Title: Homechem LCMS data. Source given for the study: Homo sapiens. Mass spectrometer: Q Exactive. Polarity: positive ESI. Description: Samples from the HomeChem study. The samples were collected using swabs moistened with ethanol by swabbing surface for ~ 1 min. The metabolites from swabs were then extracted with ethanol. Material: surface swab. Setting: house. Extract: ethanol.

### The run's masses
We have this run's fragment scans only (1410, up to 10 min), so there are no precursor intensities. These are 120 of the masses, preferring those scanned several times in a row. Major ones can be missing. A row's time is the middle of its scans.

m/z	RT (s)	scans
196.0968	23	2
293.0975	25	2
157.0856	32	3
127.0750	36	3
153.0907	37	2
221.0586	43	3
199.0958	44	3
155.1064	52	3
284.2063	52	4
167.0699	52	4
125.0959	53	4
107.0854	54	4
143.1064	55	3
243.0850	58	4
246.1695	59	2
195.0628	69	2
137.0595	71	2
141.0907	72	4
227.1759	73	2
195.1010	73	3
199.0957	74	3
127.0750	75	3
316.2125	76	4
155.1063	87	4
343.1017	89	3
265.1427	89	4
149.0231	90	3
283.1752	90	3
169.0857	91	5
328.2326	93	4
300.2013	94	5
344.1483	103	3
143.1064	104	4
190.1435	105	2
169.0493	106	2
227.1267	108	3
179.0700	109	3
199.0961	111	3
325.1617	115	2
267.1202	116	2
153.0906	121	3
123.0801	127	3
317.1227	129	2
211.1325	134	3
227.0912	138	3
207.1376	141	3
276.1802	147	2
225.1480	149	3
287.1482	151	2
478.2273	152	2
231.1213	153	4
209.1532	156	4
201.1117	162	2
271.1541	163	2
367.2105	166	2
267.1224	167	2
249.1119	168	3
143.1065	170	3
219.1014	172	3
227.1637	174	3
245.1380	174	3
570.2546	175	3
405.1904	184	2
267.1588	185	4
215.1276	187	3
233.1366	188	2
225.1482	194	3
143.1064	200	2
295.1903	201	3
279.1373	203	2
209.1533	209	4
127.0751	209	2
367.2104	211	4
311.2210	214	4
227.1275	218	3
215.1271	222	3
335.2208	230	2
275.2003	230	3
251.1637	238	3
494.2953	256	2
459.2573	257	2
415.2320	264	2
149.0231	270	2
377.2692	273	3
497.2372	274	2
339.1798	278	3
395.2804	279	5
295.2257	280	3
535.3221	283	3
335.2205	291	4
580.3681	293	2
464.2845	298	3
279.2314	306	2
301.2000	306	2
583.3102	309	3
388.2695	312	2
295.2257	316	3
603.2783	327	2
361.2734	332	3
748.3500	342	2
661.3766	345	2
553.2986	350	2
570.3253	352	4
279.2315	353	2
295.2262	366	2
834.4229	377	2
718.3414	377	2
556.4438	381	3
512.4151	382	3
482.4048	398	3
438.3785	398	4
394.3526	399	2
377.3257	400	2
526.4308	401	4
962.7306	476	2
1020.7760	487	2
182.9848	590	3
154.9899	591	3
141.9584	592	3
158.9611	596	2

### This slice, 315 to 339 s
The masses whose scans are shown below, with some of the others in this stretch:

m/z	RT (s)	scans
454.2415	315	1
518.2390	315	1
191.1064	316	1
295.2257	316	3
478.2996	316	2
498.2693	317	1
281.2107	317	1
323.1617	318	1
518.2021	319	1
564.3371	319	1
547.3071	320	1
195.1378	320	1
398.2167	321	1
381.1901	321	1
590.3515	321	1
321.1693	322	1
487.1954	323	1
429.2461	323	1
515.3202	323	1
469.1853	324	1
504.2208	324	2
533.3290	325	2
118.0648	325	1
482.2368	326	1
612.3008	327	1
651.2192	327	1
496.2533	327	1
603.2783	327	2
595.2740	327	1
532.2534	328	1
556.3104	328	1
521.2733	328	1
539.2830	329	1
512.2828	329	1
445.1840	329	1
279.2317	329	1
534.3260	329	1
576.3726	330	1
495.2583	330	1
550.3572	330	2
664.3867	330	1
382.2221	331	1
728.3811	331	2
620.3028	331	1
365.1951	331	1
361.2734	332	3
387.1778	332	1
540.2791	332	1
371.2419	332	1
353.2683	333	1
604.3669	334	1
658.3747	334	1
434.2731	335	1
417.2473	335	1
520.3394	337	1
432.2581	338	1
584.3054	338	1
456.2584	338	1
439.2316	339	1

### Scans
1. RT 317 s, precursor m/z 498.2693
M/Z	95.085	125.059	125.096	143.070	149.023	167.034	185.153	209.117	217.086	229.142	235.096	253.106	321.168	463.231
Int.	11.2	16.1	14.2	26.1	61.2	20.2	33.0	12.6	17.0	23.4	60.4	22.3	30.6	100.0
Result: C25H40NO9+; most likely C25H36O9 as [M+NH4]+. No structure assigned. (p = 0.94).
Peak assignments:
- m/z 95.085 C7H11+
- m/z 125.059 C7H9O2+
- m/z 125.096 C8H13O+
- m/z 143.070 C7H11O3+
- m/z 149.023 C8H5O3+
- m/z 167.034 C8H7O4+
- m/z 185.153 C11H21O2+
- m/z 209.117 C12H17O3+
- m/z 217.086 C13H13O3+
- m/z 229.142 C12H21O4+
- m/z 235.096 C13H15O4+
- m/z 253.106 C13H17O5+
- m/z 321.168 C18H25O5+
- m/z 463.231 C25H35O8+ (loss of H2O + NH3)

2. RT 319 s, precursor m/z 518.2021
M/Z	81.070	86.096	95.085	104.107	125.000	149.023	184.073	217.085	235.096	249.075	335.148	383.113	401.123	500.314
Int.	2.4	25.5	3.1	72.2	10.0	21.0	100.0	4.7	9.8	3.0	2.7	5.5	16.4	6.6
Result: Candidate ion formulas, none certain: C26H32NO10+ 0.66. Under C26H32NO10+: assigned ions: 401.123 C21H21O8+, 235.096 C13H15O4+, 217.085 C13H13O3+, 149.023 C8H5O3+.

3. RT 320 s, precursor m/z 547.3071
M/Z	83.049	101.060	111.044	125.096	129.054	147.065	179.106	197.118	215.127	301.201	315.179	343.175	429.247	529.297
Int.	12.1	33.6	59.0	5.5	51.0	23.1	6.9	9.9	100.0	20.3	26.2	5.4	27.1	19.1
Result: Mass differences fit H2O to 529.297. By mass alone: 147.065 C6H11O4+, 129.054 C6H9O3+, 125.096 C8H13O+, 111.044 C6H7O2+, 101.060 C5H9O2+, 83.049 C5H7O+.

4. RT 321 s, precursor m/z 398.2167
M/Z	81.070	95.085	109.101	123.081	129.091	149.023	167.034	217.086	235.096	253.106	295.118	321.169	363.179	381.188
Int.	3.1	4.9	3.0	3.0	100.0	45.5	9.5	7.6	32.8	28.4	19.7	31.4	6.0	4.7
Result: C20H32NO7+; most likely C20H28O7 as [M+NH4]+. No structure assigned. (p = 0.99). Class: Benzene and substituted derivatives.
Peak assignments:
- m/z 95.085 C7H11+
- m/z 129.091 C7H13O2+
- m/z 149.023 C8H5O3+
- m/z 167.034 C8H7O4+
- m/z 217.086 C13H13O3+
- m/z 235.096 C13H15O4+
- m/z 253.106 C13H17O5+
- m/z 295.118 C15H19O6+
- m/z 321.169 C18H25O5+ (loss of C2H7NO2)
- m/z 363.179 C20H27O6+ (loss of H2O + NH3)

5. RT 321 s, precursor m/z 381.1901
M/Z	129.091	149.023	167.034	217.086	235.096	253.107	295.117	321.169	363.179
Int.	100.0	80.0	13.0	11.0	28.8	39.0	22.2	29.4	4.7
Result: Appears at about the same time as scan 4, and the two masses fit one molecule, C20H28O7, as [M+NH4]+ there and [M+H]+ here. So this ion is probably C20H29O7+.
Peak assignments:
- m/z 129.091 C7H13O2+
- m/z 149.023 C8H5O3+
- m/z 167.034 C8H7O4+
- m/z 217.086 C13H13O3+
- m/z 235.096 C13H15O4+
- m/z 253.107 C13H17O5+
- m/z 295.117 C15H19O6+ (loss of C5H10O)
- m/z 321.169 C18H25O5+ (loss of C2H4O2)
- m/z 363.179 C20H27O6+ (loss of H2O)

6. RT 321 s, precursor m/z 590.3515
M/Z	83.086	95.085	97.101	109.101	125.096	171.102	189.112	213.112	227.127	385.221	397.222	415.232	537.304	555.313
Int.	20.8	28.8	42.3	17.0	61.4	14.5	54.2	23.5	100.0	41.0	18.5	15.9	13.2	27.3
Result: Mass differences fit H2O + NH3 to 555.313. By mass alone: 171.102 C9H15O3+, 125.096 C8H13O+, 109.101 C8H13+, 97.101 C7H13+, 95.085 C7H11+, 83.086 C6H11+. Candidate ion formulas, none certain: C29H52NO11+ 0.42.

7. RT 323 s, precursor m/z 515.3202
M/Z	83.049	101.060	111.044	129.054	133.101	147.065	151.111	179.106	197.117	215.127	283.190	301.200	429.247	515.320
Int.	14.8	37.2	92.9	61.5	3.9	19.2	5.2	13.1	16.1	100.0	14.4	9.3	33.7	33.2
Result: Composition C27H47O9+; not identified further. This ion alone may not settle the call. (p = 0.94).
Peak assignments:
- m/z 83.049 C5H7O+
- m/z 101.060 C5H9O2+
- m/z 111.044 C6H7O2+
- m/z 129.054 C6H9O3+
- m/z 147.065 C6H11O4+
- m/z 151.111 C10H15O+
- m/z 179.106 C11H15O2+
- m/z 197.117 C11H17O3+
- m/z 215.127 C11H19O4+
- m/z 283.190 C16H27O4+
- m/z 301.200 C16H29O5+
- m/z 429.247 C22H37O8+ (loss of C5H10O)
- m/z 515.320 precursor

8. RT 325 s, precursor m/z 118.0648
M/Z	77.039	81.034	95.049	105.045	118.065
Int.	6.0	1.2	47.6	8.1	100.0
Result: Best ion formula, uncertain: C8H8N+.

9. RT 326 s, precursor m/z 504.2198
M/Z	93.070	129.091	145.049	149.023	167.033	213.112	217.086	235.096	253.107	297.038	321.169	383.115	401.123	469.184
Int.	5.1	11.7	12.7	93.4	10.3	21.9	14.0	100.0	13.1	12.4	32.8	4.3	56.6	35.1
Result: C26H34NO9+; most likely C26H30O9 as [M+NH4]+. No structure assigned. (p = 0.96).
Peak assignments:
- m/z 93.070 C7H9+
- m/z 129.091 C7H13O2+
- m/z 145.049 C6H9O4+
- m/z 149.023 C8H5O3+
- m/z 167.033 C8H7O4+
- m/z 213.112 C11H17O4+
- m/z 217.086 C13H13O3+
- m/z 235.096 C13H15O4+
- m/z 253.107 C13H17O5+
- m/z 321.169 C18H25O5+
- m/z 401.123 C21H21O8+
- m/z 469.184 C26H29O8+ (loss of H2O + NH3)

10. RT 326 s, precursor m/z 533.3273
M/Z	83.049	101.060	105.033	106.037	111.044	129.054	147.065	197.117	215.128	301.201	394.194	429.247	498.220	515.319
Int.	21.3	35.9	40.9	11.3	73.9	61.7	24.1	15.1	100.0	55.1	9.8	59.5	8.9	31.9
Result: By mass alone: 147.065 C6H11O4+, 129.054 C6H9O3+, 111.044 C6H7O2+, 101.060 C5H9O2+, 83.049 C5H7O+.

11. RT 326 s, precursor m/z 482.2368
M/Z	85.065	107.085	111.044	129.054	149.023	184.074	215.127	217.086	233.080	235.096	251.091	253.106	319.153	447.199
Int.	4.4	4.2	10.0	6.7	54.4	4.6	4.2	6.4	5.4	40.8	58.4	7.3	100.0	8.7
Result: Candidate ion formulas, none certain: C24H36NO9+ 0.51. Top candidate: [M+NH4]+ of C24H32O9. Under C24H36NO9+: peaks explained: 447.199 C24H31O8+, 319.153 C18H23O5+, 253.106 C13H17O5+, 251.091 C13H15O5+, 235.096 C13H15O4+, 233.080 C13H13O4+, 217.086 C13H13O3+, 215.127 C11H19O4+, 149.023 C8H5O3+, 129.054 C6H9O3+, 111.044 C6H7O2+, 107.085 C8H11+, 85.065 C5H9O+.

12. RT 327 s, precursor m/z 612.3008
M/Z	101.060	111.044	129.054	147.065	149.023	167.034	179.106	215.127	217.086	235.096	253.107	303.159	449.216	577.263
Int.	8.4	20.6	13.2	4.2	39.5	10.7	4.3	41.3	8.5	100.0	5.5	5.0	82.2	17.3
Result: Best ion formula, uncertain: C30H46NO12+. (p = 0.67).
Peak assignments:
- m/z 101.060 C5H9O2+
- m/z 111.044 C6H7O2+
- m/z 129.054 C6H9O3+
- m/z 147.065 C6H11O4+
- m/z 149.023 C8H5O3+
- m/z 167.034 C8H7O4+
- m/z 179.106 C11H15O2+
- m/z 215.127 C11H19O4+
- m/z 217.086 C13H13O3+
- m/z 235.096 C13H15O4+
- m/z 253.107 C13H17O5+
- m/z 303.159 C18H23O4+
- m/z 449.216 C24H33O8+
- m/z 577.263 C30H41O11+ (loss of H2O + NH3)

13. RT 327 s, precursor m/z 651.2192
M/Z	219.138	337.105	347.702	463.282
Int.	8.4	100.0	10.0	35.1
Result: Best ion formula, uncertain: C36H36NaO10+. (p = 0.60).
Peak assignments:
- m/z 219.138 C14H19O2+
- m/z 337.105 C18H18NaO5+

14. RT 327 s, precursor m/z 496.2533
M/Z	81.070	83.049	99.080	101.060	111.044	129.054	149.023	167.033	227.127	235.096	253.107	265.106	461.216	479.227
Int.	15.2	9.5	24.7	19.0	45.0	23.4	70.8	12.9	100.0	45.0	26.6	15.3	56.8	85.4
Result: C25H38NO9+; most likely C25H34O9 as [M+NH4]+. No structure assigned. (p = 0.76).
Peak assignments:
- m/z 81.070 C6H9+
- m/z 83.049 C5H7O+
- m/z 99.080 C6H11O+
- m/z 101.060 C5H9O2+
- m/z 111.044 C6H7O2+
- m/z 129.054 C6H9O3+
- m/z 149.023 C8H5O3+
- m/z 167.033 C8H7O4+
- m/z 227.127 C12H19O4+
- m/z 235.096 C13H15O4+
- m/z 253.107 C13H17O5+
- m/z 265.106 C14H17O5+
- m/z 461.216 C25H33O8+ (loss of H2O + NH3)
- m/z 479.227 C25H35O9+ (loss of NH3)

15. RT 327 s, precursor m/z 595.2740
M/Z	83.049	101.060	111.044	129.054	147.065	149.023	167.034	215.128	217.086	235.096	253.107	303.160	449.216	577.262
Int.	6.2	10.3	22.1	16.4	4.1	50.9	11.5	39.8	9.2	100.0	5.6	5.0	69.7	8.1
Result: C30H43O12+ fits the precursor's mass; [M+H]+ of C30H42O12. Structure not assigned.
Peak assignments:
- m/z 83.049 C5H7O+
- m/z 101.060 C5H9O2+
- m/z 111.044 C6H7O2+
- m/z 129.054 C6H9O3+
- m/z 147.065 C6H11O4+
- m/z 149.023 C8H5O3+
- m/z 167.034 C8H7O4+
- m/z 215.128 C11H19O4+
- m/z 217.086 C13H13O3+
- m/z 235.096 C13H15O4+
- m/z 253.107 C13H17O5+
- m/z 449.216 C24H33O8+
- m/z 577.262 C30H41O11+ (loss of H2O)

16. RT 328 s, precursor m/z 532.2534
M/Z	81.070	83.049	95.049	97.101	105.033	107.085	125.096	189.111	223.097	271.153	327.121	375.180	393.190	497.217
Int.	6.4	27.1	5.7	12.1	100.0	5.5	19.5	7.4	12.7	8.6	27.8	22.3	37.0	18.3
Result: C28H38NO9+; most likely C28H34O9 as [M+NH4]+. No structure assigned. (p = 0.98).
Peak assignments:
- m/z 81.070 C6H9+
- m/z 83.049 C5H7O+
- m/z 95.049 C6H7O+
- m/z 97.101 C7H13+
- m/z 105.033 C7H5O+
- m/z 107.085 C8H11+
- m/z 125.096 C8H13O+
- m/z 189.111 C9H17O4+
- m/z 223.097 C12H15O4+
- m/z 271.153 C14H23O5+
- m/z 327.121 C19H19O5+
- m/z 375.180 C21H27O6+
- m/z 393.190 C21H29O7+
- m/z 497.217 C28H33O8+ (loss of H2O + NH3)
Structure candidates for C28H34O9 [M+NH4]+, most likely first:
- O=C(O)CCCCCCCC(=O)OCC(CO)(COC(=O)c1ccccc1)COC(=O)c1ccccc1 (in silico) (0.12)
- none of these (0.88)

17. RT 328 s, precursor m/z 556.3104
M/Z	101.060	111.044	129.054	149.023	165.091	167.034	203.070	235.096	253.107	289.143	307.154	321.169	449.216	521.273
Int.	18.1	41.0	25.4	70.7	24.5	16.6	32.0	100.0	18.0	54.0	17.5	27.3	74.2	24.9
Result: C28H46NO10+; most likely C28H42O10 as [M+NH4]+. No structure assigned. (p = 0.77).
Peak assignments:
- m/z 101.060 C5H9O2+
- m/z 111.044 C6H7O2+
- m/z 129.054 C6H9O3+
- m/z 149.023 C8H5O3+
- m/z 165.091 C10H13O2+
- m/z 167.034 C8H7O4+
- m/z 203.070 C12H11O3+
- m/z 235.096 C13H15O4+
- m/z 253.107 C13H17O5+
- m/z 289.143 C17H21O4+
- m/z 307.154 C17H23O5+
- m/z 321.169 C18H25O5+
- m/z 521.273 C28H41O9+ (loss of H2O + NH3)

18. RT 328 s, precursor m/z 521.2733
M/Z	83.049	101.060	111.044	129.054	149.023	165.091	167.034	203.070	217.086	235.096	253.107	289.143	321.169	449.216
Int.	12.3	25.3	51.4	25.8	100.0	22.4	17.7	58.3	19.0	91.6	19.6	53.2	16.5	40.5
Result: Comes out with scan 17, and together they fit one molecule, C28H42O10, as [M+NH4]+ there and [M+H-H2O]+ here. The ion is then C28H41O9+.
Peak assignments:
- m/z 83.049 C5H7O+
- m/z 101.060 C5H9O2+
- m/z 111.044 C6H7O2+
- m/z 129.054 C6H9O3+
- m/z 149.023 C8H5O3+
- m/z 165.091 C10H13O2+
- m/z 167.034 C8H7O4+
- m/z 203.070 C12H11O3+
- m/z 217.086 C13H13O3+
- m/z 235.096 C13H15O4+
- m/z 253.107 C13H17O5+
- m/z 289.143 C17H21O4+
- m/z 321.169 C18H25O5+
- m/z 449.216 C24H33O8+ (loss of C4H8O)

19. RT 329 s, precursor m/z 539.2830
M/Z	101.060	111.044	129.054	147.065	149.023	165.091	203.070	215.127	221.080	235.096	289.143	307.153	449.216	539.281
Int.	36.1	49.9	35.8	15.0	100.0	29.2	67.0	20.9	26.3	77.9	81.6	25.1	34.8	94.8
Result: Elutes with scan 17, and together they fit one molecule, C28H42O10, as [M+NH4]+ there and [M+H]+ here. The ion is then C28H43O10+.
Peak assignments:
- m/z 101.060 C5H9O2+
- m/z 111.044 C6H7O2+
- m/z 129.054 C6H9O3+
- m/z 147.065 C6H11O4+
- m/z 149.023 C8H5O3+
- m/z 165.091 C10H13O2+
- m/z 203.070 C12H11O3+
- m/z 215.127 C11H19O4+
- m/z 221.080 C12H13O4+
- m/z 235.096 C13H15O4+
- m/z 289.143 C17H21O4+
- m/z 307.153 C17H23O5+
- m/z 449.216 C24H33O8+ (loss of C4H10O2)
- m/z 539.281 precursor

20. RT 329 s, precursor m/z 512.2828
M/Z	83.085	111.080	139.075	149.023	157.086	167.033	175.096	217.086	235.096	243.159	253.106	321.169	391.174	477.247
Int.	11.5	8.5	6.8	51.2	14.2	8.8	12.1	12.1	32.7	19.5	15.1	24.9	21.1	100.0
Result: By mass alone: 157.086 C8H13O3+, 111.080 C7H11O+, 83.085 C6H11+. Candidate ion formulas, none certain: C26H42NO9+ 0.14.

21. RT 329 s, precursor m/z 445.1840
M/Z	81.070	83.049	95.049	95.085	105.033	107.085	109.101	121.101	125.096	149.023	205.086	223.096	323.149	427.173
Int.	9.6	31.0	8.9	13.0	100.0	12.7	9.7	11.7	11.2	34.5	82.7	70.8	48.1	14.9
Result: The ion at 223.096 would be the monomer if this is a proton-bound dimer. Mass differences fit H2O to 427.173. Candidate ion formulas, none certain: C24H29O8+ 0.76; C18H30N4O7P+ 0.16. Under C24H29O8+: fragments: 427.173 C24H27O7+, 323.149 C17H23O6+, 223.096 C12H15O4+, 205.086 C12H13O3+, 149.023 C8H5O3+, 125.096 C8H13O+, 121.101 C9H13+, 109.101 C8H13+, 107.085 C8H11+, 105.033 C7H5O+, 95.085 C7H11+, 95.049 C6H7O+, 83.049 C5H7O+, 81.070 C6H9+.

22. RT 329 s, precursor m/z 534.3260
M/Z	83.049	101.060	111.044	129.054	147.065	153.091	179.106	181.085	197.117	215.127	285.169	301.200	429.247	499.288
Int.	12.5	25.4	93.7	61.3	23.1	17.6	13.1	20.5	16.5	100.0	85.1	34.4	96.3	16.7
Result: C26H48NO10+; most likely C26H44O10 as [M+NH4]+. No structure assigned. (p = 0.98).
Peak assignments:
- m/z 83.049 C5H7O+
- m/z 101.060 C5H9O2+
- m/z 111.044 C6H7O2+
- m/z 129.054 C6H9O3+
- m/z 147.065 C6H11O4+
- m/z 153.091 C9H13O2+
- m/z 179.106 C11H15O2+
- m/z 181.085 C10H13O3+
- m/z 197.117 C11H17O3+
- m/z 215.127 C11H19O4+
- m/z 285.169 C15H25O5+
- m/z 301.200 C16H29O5+
- m/z 429.247 C22H37O8+
- m/z 499.288 C26H43O9+ (loss of H2O + NH3)

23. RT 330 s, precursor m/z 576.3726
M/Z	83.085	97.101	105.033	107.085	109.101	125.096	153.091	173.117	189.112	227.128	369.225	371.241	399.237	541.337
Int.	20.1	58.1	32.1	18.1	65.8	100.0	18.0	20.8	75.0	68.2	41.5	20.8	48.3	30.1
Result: Best ion formula, uncertain: C29H54NO10+.
Peak assignments:
- m/z 83.085 C6H11+
- m/z 97.101 C7H13+
- m/z 105.033 C7H5O+
- m/z 107.085 C8H11+
- m/z 109.101 C8H13+
- m/z 125.096 C8H13O+
- m/z 153.091 C9H13O2+
- m/z 173.117 C9H17O3+
- m/z 189.112 C9H17O4+
- m/z 227.128 C12H19O4+
- m/z 369.225 C20H33O6+
- m/z 371.241 C20H35O6+
- m/z 399.237 C21H35O7+
- m/z 541.337 C29H49O9+ (loss of H2O + NH3)

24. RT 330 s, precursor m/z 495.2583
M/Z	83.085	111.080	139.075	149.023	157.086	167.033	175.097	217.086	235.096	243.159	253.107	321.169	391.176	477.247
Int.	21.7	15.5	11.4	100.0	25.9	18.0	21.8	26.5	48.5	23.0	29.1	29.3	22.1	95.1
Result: Best ion formula, uncertain: C26H39O9+. (p = 0.87).
Peak assignments:
- m/z 83.085 C6H11+
- m/z 111.080 C7H11O+
- m/z 139.075 C8H11O2+
- m/z 149.023 C8H5O3+
- m/z 157.086 C8H13O3+
- m/z 167.033 C8H7O4+
- m/z 175.097 C8H15O4+
- m/z 217.086 C13H13O3+
- m/z 235.096 C13H15O4+
- m/z 243.159 C13H23O4+
- m/z 253.107 C13H17O5+
- m/z 321.169 C18H25O5+
- m/z 477.247 C26H37O8+ (loss of H2O)

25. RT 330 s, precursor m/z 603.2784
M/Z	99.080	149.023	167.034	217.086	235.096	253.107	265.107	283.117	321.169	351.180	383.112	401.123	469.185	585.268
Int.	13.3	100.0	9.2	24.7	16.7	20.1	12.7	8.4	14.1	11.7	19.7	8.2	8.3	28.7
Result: C32H43O11+; most likely C32H42O11 as [M+H]+. No structure assigned. (p = 0.94).
Peak assignments:
- m/z 99.080 C6H11O+
- m/z 149.023 C8H5O3+
- m/z 167.034 C8H7O4+
- m/z 217.086 C13H13O3+
- m/z 235.096 C13H15O4+
- m/z 253.107 C13H17O5+
- m/z 265.107 C14H17O5+
- m/z 283.117 C14H19O6+
- m/z 321.169 C18H25O5+
- m/z 351.180 C19H27O6+
- m/z 383.112 C21H19O7+
- m/z 401.123 C21H21O8+
- m/z 469.185 C26H29O8+
- m/z 585.268 C32H41O10+ (loss of H2O)

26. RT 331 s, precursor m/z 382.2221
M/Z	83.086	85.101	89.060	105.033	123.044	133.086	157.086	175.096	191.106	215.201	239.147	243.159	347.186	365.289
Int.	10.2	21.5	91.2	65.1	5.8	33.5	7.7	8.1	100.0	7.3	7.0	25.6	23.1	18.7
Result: Best ion formula, uncertain: C20H32NO6+. (p = 0.83).
Peak assignments:
- m/z 83.086 C6H11+
- m/z 85.101 C6H13+
- m/z 89.060 C4H9O2+
- m/z 105.033 C7H5O+
- m/z 123.044 C7H7O2+
- m/z 133.086 C6H13O3+
- m/z 157.086 C8H13O3+
- m/z 175.096 C8H15O4+
- m/z 191.106 C12H15O2+
- m/z 215.201 C13H27O2+
- m/z 243.159 C13H23O4+
- m/z 347.186 C20H27O5+ (loss of H2O + NH3)

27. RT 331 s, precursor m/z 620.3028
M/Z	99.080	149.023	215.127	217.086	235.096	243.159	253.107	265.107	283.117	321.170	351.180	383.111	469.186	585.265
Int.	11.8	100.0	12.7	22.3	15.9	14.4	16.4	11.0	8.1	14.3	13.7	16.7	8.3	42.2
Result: Comes out with scan 25, and the two masses fit one molecule, C32H42O11, as [M+H]+ there and [M+NH4]+ here. Without that clue: Mass differences fit H2O + NH3 to 585.265. By mass alone: 99.080 C6H11O+.

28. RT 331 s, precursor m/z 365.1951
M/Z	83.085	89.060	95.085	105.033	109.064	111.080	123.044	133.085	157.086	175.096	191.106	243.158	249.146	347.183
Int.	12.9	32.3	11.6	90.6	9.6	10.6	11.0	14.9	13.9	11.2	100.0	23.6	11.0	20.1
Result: C20H29O6+; most likely C20H28O6 as [M+H]+. No structure assigned. (p = 0.96).
Peak assignments:
- m/z 83.085 C6H11+
- m/z 89.060 C4H9O2+
- m/z 95.085 C7H11+
- m/z 105.033 C7H5O+
- m/z 109.064 C7H9O+
- m/z 111.080 C7H11O+
- m/z 123.044 C7H7O2+
- m/z 133.085 C6H13O3+
- m/z 157.086 C8H13O3+
- m/z 175.096 C8H15O4+
- m/z 191.106 C12H15O2+
- m/z 243.158 C13H23O4+
Structure candidates for C20H28O6 [M+H]+, most likely first:
- CC(C)(COC(=O)CCCCCCC(=O)O)COC(=O)c1ccccc1 (in silico) (0.14)
- none of these (0.86)

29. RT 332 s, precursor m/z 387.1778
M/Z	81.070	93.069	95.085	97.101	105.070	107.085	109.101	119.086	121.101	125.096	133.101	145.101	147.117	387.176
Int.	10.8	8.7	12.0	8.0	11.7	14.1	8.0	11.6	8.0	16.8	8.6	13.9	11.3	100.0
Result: Elutes with scan 28, and together they fit one molecule, C20H28O6, as [M+H]+ there and [M+Na]+ here. So this ion is probably C20H28NaO6+.
Peak assignments:
- m/z 81.070 C6H9+
- m/z 93.069 C7H9+
- m/z 95.085 C7H11+
- m/z 97.101 C7H13+
- m/z 105.070 C8H9+
- m/z 107.085 C8H11+
- m/z 109.101 C8H13+
- m/z 119.086 C9H11+
- m/z 121.101 C9H13+
- m/z 125.096 C8H13O+
- m/z 133.101 C10H13+
- m/z 145.101 C11H13+
- m/z 147.117 C11H15+
- m/z 387.176 precursor

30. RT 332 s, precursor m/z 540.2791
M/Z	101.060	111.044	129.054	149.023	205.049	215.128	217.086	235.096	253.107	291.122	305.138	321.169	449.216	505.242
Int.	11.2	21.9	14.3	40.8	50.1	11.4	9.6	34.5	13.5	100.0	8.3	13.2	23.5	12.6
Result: Mass differences fit H2O + NH3 to 505.242, C3H9NO2 to 449.216. Candidate ion formulas, none certain: C27H42NO10+ 0.88. Top candidate: [M+NH4]+ of C27H38O10. Under C27H42NO10+: assigned product ions: 505.242 C27H37O9+, 449.216 C24H33O8+, 321.169 C18H25O5+, 305.138 C17H21O5+, 291.122 C16H19O5+, 253.107 C13H17O5+, 235.096 C13H15O4+, 217.086 C13H13O3+, 215.128 C11H19O4+, 205.049 C11H9O4+, 149.023 C8H5O3+, 129.054 C6H9O3+, 111.044 C6H7O2+, 101.060 C5H9O2+.

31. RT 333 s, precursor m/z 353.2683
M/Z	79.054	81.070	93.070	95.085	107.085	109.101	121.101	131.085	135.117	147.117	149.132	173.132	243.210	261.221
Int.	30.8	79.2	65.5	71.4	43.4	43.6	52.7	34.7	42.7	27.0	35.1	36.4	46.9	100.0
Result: A weak lead: MG 18:3, C21H36O4, [M+H]+. (p = 0.56).
Peak assignments:
- m/z 79.054 C6H7+
- m/z 81.070 C6H9+
- m/z 93.070 C7H9+
- m/z 95.085 C7H11+
- m/z 107.085 C8H11+
- m/z 109.101 C8H13+
- m/z 121.101 C9H13+
- m/z 131.085 C10H11+
- m/z 135.117 C10H15+
- m/z 147.117 C11H15+
- m/z 149.132 C11H17+
- m/z 173.132 C13H17+
- m/z 243.210 C18H27+
- m/z 261.221 C18H29O+ (loss of C3H8O3)

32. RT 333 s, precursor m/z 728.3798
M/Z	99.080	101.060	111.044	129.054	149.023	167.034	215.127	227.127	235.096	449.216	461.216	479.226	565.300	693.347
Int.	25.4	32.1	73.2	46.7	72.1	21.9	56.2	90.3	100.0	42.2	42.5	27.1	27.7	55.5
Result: By mass alone: 129.054 C6H9O3+, 111.044 C6H7O2+, 101.060 C5H9O2+, 99.080 C6H11O+.

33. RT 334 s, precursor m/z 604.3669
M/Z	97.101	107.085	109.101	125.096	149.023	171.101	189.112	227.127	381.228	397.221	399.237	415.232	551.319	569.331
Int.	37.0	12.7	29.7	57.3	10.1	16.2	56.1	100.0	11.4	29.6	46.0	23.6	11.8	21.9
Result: Best ion formula, uncertain: C30H54NO11+.
Peak assignments:
- m/z 97.101 C7H13+
- m/z 107.085 C8H11+
- m/z 109.101 C8H13+
- m/z 125.096 C8H13O+
- m/z 149.023 C8H5O3+
- m/z 171.101 C9H15O3+
- m/z 189.112 C9H17O4+
- m/z 227.127 C12H19O4+
- m/z 381.228 C21H33O6+
- m/z 397.221 C21H33O7+
- m/z 399.237 C21H35O7+
- m/z 415.232 C21H35O8+
- m/z 551.319 C30H47O9+ (loss of 2 H2O + NH3)
- m/z 569.331 C30H49O10+ (loss of H2O + NH3)

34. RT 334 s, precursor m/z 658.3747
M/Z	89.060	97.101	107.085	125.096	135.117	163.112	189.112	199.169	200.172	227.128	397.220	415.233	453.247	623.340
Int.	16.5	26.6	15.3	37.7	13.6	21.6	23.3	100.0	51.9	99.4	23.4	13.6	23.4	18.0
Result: By mass alone: 163.112 C11H15O+, 135.117 C10H15+, 125.096 C8H13O+, 107.085 C8H11+, 97.101 C7H13+, 89.060 C4H9O2+. Commonly read as 89.060 (polyethylene glycol unit), though other structures fit.

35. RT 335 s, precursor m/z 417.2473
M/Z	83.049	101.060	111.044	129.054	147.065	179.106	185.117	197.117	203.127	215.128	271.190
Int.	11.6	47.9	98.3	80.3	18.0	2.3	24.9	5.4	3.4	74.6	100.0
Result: C21H37O8+; most likely C21H36O8 as [M+H]+. No structure assigned. (p = 0.87).
Peak assignments:
- m/z 83.049 C5H7O+
- m/z 101.060 C5H9O2+
- m/z 111.044 C6H7O2+
- m/z 129.054 C6H9O3+
- m/z 147.065 C6H11O4+
- m/z 185.117 C10H17O3+
- m/z 197.117 C11H17O3+
- m/z 215.128 C11H19O4+
- m/z 271.190 C15H27O4+

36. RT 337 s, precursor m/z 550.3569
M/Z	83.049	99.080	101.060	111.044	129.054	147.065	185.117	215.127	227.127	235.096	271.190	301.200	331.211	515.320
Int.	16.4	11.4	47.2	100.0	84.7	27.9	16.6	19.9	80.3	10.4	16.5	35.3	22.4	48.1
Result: C27H52NO10+; most likely C27H48O10 as [M+NH4]+. No structure assigned. (p = 0.99).
Peak assignments:
- m/z 83.049 C5H7O+
- m/z 99.080 C6H11O+
- m/z 101.060 C5H9O2+
- m/z 111.044 C6H7O2+
- m/z 129.054 C6H9O3+
- m/z 147.065 C6H11O4+
- m/z 185.117 C10H17O3+
- m/z 215.127 C11H19O4+
- m/z 227.127 C12H19O4+
- m/z 235.096 C13H15O4+
- m/z 271.190 C15H27O4+
- m/z 301.200 C16H29O5+
- m/z 331.211 C17H31O6+
- m/z 515.320 C27H47O9+ (loss of H2O + NH3)

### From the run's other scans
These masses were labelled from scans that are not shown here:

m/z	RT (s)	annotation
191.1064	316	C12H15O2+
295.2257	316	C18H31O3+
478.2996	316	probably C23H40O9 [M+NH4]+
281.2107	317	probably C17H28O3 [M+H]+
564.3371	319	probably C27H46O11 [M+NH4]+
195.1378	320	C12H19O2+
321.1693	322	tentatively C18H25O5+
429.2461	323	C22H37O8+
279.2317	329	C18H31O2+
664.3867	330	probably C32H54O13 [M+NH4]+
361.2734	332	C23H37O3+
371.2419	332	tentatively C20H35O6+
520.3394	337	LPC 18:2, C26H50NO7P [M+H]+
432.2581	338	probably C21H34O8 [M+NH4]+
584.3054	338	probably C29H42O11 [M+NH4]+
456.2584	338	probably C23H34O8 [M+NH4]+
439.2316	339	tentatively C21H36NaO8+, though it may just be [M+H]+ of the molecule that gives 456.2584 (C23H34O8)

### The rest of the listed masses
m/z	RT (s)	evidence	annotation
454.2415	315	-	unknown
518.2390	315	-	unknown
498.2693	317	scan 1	probably C25H36O9 [M+NH4]+
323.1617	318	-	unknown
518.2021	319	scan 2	unknown
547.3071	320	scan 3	unknown
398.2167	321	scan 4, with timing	probably [M+NH4]+ of the molecule that gives 381.1901 (C20H28O7)
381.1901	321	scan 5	probably C20H28O7 [M+H]+
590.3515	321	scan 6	unknown
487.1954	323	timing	probably [M+H]+ of the molecule that gives 504.2208 (C26H30O9)
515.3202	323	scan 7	probably C27H47O9+
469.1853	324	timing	probably [M+H-H2O]+ of the molecule that gives 504.2208 (C26H30O9)
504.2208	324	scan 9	probably C26H30O9 [M+NH4]+
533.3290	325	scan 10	unknown
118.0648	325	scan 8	tentatively C8H8N+
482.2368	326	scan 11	unknown
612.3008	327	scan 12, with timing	probably [M+NH4]+ of the molecule that gives 595.2740 (C30H42O12)
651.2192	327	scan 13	tentatively C36H36NaO10+
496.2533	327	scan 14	probably C25H34O9 [M+NH4]+
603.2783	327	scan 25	probably C32H42O11 [M+H]+
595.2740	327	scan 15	probably C30H42O12 [M+H]+
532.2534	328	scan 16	probably C28H34O9 [M+NH4]+
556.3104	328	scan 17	probably C28H42O10 [M+NH4]+
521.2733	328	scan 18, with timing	probably [M+H-H2O]+ of the molecule that gives 556.3104 (C28H42O10)
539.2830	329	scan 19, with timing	tentatively C28H43O10+, though it may just be [M+Na]+ of the molecule that gives 534.3260 (C26H44O10)
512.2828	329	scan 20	unknown
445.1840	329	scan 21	unknown
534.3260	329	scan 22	probably C26H44O10 [M+NH4]+
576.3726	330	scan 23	tentatively C29H54NO10+
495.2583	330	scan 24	tentatively C26H39O9+
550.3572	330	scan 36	probably C27H48O10 [M+NH4]+
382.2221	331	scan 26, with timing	probably [M+NH4]+ of the molecule that gives 365.1951 (C20H28O6)
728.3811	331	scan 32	unknown
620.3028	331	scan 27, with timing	probably [M+NH4]+ of the molecule that gives 603.2783 (C32H42O11)
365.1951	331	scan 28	probably C20H28O6 [M+H]+
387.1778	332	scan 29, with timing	probably [M+Na]+ of the molecule that gives 365.1951 (C20H28O6)
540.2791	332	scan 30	unknown
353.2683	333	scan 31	tentatively MG 18:3, C21H36O4 [M+H]+
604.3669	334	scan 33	tentatively C30H54NO11+
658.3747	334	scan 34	unknown
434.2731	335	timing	probably [M+NH4]+ of the molecule that gives 417.2473 (C21H36O8)
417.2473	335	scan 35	probably C21H36O8 [M+H]+

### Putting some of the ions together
- At 321 s, 2 masses probably come from one molecule, C20H28O7: 381.1901 [M+H]+ and 398.2167 [M+NH4]+.
- At 324 s, 3 masses probably come from one molecule, C26H30O9: 504.2208 [M+NH4]+, 487.1954 [M+H]+ and 469.1853 [M+H-H2O]+.
- At 327 s, 2 masses probably come from one molecule, C32H42O11: 603.2783 [M+H]+ and 620.3028 [M+NH4]+.
- At 327 s, 2 masses probably come from one molecule, C30H42O12: 595.2740 [M+H]+ and 612.3008 [M+NH4]+.
- At 328 s, 2 masses probably come from one molecule, C28H42O10: 556.3104 [M+NH4]+ and 521.2733 [M+H-H2O]+.
- At 331 s, 3 masses probably come from one molecule, C20H28O6: 365.1951 [M+H]+, 387.1778 [M+Na]+ and 382.2221 [M+NH4]+.
- At 335 s, 2 masses probably come from one molecule, C21H36O8: 417.2473 [M+H]+ and 434.2731 [M+NH4]+.